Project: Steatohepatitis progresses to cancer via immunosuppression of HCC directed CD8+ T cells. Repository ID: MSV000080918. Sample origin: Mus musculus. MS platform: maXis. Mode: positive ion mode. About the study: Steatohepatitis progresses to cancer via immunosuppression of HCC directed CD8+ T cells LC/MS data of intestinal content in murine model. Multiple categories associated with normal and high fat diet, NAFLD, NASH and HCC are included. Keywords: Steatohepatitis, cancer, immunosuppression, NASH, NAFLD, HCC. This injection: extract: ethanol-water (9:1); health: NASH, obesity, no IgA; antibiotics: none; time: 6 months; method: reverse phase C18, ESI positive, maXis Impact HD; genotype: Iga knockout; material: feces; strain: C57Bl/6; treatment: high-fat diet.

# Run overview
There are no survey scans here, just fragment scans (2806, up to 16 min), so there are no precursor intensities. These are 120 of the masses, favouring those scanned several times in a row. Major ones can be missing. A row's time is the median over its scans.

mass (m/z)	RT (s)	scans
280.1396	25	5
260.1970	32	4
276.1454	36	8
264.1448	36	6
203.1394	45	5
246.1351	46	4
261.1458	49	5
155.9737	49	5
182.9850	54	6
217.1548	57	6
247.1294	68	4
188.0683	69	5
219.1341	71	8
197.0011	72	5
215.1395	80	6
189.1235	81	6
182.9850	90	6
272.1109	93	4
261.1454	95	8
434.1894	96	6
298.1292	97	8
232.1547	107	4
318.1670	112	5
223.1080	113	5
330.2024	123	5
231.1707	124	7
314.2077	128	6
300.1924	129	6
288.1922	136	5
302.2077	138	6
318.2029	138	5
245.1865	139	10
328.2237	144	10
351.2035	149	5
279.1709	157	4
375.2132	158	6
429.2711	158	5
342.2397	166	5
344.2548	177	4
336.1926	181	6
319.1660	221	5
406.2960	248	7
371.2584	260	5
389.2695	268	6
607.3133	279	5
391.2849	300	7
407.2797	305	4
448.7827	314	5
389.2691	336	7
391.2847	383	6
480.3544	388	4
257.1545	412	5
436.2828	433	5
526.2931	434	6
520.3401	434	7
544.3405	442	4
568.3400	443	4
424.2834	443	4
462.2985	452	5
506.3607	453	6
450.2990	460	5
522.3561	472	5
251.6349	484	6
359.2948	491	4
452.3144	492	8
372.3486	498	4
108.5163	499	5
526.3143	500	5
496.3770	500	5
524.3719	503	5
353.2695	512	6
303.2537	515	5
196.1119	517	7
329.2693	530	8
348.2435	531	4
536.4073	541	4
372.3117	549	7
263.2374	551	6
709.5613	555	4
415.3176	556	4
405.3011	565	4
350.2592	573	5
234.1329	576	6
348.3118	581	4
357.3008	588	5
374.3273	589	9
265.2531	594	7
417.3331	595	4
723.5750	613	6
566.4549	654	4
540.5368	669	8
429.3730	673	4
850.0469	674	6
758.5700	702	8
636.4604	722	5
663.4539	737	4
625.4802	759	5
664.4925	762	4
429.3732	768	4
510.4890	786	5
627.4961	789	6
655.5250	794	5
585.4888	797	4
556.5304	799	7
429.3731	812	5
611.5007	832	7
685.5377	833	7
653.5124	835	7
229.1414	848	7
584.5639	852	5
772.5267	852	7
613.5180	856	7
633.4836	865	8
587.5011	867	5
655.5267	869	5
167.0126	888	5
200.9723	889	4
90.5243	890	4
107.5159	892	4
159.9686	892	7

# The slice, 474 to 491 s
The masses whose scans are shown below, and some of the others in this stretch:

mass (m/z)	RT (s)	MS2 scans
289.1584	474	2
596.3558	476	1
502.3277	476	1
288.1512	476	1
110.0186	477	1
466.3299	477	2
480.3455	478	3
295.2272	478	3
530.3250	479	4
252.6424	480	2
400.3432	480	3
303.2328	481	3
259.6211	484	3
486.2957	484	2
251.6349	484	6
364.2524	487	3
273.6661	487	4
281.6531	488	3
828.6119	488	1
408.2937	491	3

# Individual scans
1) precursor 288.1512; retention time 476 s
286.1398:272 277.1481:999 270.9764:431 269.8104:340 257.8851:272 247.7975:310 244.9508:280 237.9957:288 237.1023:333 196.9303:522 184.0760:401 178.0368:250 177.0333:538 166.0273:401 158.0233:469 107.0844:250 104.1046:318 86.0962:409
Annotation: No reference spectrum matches. No confident formula. Small ions: 107.0844 C8H11+, 86.0962 C5H12N+.

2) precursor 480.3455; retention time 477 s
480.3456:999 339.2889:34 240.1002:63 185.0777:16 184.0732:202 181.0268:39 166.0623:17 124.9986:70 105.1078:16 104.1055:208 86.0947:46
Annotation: Ion formula C24H51NO6P+; adduct and structure open. A better scan would help confirm this.

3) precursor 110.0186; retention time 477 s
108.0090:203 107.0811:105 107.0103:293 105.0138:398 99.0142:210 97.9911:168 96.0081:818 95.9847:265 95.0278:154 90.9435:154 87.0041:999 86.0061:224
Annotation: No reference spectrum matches. No confident formula.

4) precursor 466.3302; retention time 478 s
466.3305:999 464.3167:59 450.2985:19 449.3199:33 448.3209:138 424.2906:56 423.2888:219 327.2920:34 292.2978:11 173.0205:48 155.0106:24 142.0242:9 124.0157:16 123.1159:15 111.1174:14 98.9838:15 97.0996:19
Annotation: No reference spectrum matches. Formula candidates: C30H44NO3+, score 0.72. Top candidate: [M+H]+ of C30H43NO3. Assuming C30H44NO3+: assigned ions: 450.2985 C29H40NO3+, 448.3209 C30H42NO2+, 423.2888 C28H39O3+, 292.2978 C20H38N+, 123.1159 C9H15+, 111.1174 C8H15+.

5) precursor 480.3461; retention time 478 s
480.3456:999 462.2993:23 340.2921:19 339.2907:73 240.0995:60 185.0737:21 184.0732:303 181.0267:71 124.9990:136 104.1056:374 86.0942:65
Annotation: Ion formula C24H51NO6P+; adduct and structure open. A better scan would help confirm this.

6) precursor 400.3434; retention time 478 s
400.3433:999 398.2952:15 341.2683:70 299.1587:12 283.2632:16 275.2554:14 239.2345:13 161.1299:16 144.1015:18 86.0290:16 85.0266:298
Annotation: Lipid: CAR 16:0 (C23H45NO4, [M+H]+).
Annotated peaks: 144.1015: C7H14NO2+; 283.2632: C18H35O2+; 341.2683: C20H37O4+; 400.3433: C23H46NO4+ precursor

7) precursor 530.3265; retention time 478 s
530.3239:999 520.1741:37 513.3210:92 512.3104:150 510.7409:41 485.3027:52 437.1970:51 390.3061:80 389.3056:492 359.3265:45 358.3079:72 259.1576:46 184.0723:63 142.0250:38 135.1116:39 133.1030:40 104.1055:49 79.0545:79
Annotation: Best ion formula, uncertain: C27H49NO7P+. Class: Glycerophospholipids.
Annotated peaks: 79.0545: C6H7+; 142.0250: C2H9NO4P+; 184.0723: C5H15NO4P+; 358.3079: C24H40NO+; 485.3027: C26H46O6P+; 512.3104: C27H47NO6P+; 513.3210: C27H48NO6P+•; 530.3239: C27H49NO7P+ precursor

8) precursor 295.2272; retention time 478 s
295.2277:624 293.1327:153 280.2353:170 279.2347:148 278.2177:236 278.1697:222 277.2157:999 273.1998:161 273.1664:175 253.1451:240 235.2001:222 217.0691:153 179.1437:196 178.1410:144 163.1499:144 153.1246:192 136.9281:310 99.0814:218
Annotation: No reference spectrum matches. No confident formula. Losses from the precursor: H2O to 277.2157.

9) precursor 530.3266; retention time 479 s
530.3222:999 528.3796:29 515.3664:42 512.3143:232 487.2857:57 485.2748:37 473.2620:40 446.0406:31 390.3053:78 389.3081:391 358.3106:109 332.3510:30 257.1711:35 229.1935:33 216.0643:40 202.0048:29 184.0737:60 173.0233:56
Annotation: Best ion formula, uncertain: C27H49NO7P+. A better scan would help confirm this.

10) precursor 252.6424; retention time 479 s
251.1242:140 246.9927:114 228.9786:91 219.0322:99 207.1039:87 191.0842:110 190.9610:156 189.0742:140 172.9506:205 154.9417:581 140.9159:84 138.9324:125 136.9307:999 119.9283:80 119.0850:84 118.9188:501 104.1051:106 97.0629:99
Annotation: Reads as inorganic or metal-containing ion. A better scan would help confirm this.

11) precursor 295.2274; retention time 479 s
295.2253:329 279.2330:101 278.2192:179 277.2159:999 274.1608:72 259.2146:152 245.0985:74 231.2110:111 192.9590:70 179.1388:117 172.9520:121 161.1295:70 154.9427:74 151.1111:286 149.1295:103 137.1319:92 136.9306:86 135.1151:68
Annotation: Ion formula C18H31O3+; adduct and structure open.
Annotated peaks: 137.1319: C10H17+; 151.1111: C10H15O+; 231.2110: C17H27+; 277.2159: C18H29O2+; 295.2253: C18H31O3+ precursor

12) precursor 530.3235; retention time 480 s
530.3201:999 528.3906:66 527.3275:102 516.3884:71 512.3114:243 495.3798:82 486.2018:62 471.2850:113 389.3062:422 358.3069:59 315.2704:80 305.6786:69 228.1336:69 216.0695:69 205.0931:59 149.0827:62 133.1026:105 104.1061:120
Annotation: Level 3: LPE 22:4 | C27H48NO7P | [M+H]+.
Annotated peaks: 149.0827: C9H11NO+•; 471.2850: C25H44O6P+; 512.3114: C27H47NO6P+; 530.3201: C27H49NO7P+ precursor

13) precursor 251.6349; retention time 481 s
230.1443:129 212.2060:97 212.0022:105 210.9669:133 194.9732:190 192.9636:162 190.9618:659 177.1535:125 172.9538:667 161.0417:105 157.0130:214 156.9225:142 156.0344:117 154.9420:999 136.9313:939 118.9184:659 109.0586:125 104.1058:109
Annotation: Reads as inorganic or metal-containing ion.

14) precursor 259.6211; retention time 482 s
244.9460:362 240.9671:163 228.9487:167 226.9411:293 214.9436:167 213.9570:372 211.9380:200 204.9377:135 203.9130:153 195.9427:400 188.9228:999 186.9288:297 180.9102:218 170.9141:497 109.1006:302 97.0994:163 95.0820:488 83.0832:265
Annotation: Reads as inorganic or metal-containing ion.

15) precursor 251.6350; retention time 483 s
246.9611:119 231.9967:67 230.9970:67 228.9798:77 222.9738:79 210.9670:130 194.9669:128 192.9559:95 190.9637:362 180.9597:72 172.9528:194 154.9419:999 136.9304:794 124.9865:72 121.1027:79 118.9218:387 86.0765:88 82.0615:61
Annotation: Reads as inorganic or metal-containing ion.

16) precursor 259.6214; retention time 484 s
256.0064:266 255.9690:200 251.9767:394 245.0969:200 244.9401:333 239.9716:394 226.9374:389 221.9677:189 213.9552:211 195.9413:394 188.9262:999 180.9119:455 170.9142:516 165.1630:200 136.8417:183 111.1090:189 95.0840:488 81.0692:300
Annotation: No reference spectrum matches. No confident formula.

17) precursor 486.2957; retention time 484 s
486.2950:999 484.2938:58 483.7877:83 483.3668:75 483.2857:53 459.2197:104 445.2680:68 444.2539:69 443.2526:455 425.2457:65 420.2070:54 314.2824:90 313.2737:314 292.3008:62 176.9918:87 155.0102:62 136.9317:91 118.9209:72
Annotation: Probably LPE O-18:2, C23H46NO6P, as [M+Na]+.
Annotated peaks: 176.9918: C3H7NaO5P+; 313.2737: C19H37O3+; 314.2824: C22H36N+; 443.2526: C21H41NaO6P+; 486.2950: C23H46NNaO6P+ precursor

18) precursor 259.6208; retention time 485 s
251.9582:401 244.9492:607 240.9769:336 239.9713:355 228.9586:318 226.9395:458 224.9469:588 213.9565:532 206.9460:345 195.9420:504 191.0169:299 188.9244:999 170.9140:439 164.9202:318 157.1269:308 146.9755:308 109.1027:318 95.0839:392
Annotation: Reads as inorganic or metal-containing ion.

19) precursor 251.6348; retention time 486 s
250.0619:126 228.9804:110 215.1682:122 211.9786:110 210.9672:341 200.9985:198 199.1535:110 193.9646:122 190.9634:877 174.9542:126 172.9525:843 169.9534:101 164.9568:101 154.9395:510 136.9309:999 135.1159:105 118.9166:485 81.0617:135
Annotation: Reads as inorganic or metal-containing ion.

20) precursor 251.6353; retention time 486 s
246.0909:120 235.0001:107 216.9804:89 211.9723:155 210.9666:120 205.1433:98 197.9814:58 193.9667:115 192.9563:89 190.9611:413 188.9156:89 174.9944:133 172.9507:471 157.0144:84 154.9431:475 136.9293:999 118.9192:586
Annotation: Reads as inorganic or metal-containing ion.

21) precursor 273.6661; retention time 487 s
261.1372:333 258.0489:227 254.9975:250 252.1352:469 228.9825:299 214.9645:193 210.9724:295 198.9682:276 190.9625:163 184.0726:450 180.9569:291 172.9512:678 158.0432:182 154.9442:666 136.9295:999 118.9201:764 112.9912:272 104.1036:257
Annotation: Reads as inorganic or metal-containing ion.

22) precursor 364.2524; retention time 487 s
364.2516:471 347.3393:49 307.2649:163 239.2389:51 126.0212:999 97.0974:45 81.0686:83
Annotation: Likely Tau-C16:0, CCCCCCCCCCCCCCCC(=O)NCCS(=O)(=O)O or a close isomer (C18H37NO4S, [M+H]+). Class: Fatty Acyls.
Annotated peaks: 81.0686: C6H9+; 126.0212: C2H8NO3S+; 364.2516: C18H38NO4S+ precursor
Chance of each structure for C18H37NO4S [M+H]+: Tau-C16:0, CCCCCCCCCCCCCCCC(=O)NCCS(=O)(=O)O 0.34; none of these 0.66

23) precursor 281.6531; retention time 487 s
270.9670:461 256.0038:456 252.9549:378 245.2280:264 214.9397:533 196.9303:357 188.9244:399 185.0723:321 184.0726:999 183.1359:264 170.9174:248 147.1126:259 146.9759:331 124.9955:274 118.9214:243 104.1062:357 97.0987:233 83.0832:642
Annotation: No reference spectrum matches. No confident formula.

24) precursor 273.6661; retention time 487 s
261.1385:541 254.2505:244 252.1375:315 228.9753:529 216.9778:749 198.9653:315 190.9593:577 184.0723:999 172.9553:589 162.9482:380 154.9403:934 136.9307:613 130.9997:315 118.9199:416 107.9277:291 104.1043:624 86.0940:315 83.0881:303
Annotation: Reads as inorganic or metal-containing ion.

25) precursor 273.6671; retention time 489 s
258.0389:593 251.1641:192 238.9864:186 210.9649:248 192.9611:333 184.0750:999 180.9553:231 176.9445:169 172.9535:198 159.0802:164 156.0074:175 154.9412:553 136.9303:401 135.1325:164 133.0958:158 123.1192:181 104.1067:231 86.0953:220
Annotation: Reads as inorganic or metal-containing ion. A better scan would help confirm this.

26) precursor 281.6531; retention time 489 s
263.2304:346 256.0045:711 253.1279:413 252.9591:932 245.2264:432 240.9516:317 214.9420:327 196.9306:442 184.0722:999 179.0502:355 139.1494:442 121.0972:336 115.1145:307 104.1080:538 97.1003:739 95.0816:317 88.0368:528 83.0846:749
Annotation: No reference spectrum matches. No confident formula.

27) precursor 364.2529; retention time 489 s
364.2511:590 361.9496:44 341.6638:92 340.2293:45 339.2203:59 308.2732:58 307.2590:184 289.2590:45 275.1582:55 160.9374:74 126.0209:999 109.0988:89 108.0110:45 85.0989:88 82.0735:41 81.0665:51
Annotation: Likely Tau-C16:0, CCCCCCCCCCCCCCCC(=O)NCCS(=O)(=O)O or a close isomer (C18H37NO4S, [M+H]+). Class: Fatty Acyls.
Annotated peaks: 108.0110: C2H6NO2S+; 126.0209: C2H8NO3S+; 364.2511: C18H38NO4S+ precursor
Chance of each structure for C18H37NO4S [M+H]+: Tau-C16:0, CCCCCCCCCCCCCCCC(=O)NCCS(=O)(=O)O 0.45; none of these 0.55

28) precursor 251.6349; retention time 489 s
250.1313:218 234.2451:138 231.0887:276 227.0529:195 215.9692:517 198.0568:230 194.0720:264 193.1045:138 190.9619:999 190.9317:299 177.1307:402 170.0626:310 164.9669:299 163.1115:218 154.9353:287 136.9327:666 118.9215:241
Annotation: Reads as inorganic or metal-containing ion. A better scan would help confirm this.

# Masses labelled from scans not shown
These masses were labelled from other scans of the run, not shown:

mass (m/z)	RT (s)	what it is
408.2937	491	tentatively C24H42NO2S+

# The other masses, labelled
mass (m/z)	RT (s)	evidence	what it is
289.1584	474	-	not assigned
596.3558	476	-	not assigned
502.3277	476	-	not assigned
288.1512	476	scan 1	not assigned
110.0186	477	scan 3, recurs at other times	not assigned (perhaps background, or a peak's tail)
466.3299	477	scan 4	not assigned
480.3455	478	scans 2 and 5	probably C24H51NO6P+
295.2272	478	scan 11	C18H31O3+
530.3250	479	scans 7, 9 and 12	LPE 22:4, C27H48NO7P [M+H]+
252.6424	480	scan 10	probably an inorganic or metal-containing ion
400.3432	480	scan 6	CAR 16:0, C23H45NO4 [M+H]+
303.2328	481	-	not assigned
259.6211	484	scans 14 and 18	probably an inorganic or metal-containing ion
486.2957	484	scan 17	likely LPE O-18:2, C23H46NO6P [M+Na]+
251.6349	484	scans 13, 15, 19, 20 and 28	probably an inorganic or metal-containing ion
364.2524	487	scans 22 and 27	likely Tau-C16:0 or an isomer, C18H37NO4S [M+H]+
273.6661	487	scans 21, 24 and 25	probably an inorganic or metal-containing ion
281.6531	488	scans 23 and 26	not assigned
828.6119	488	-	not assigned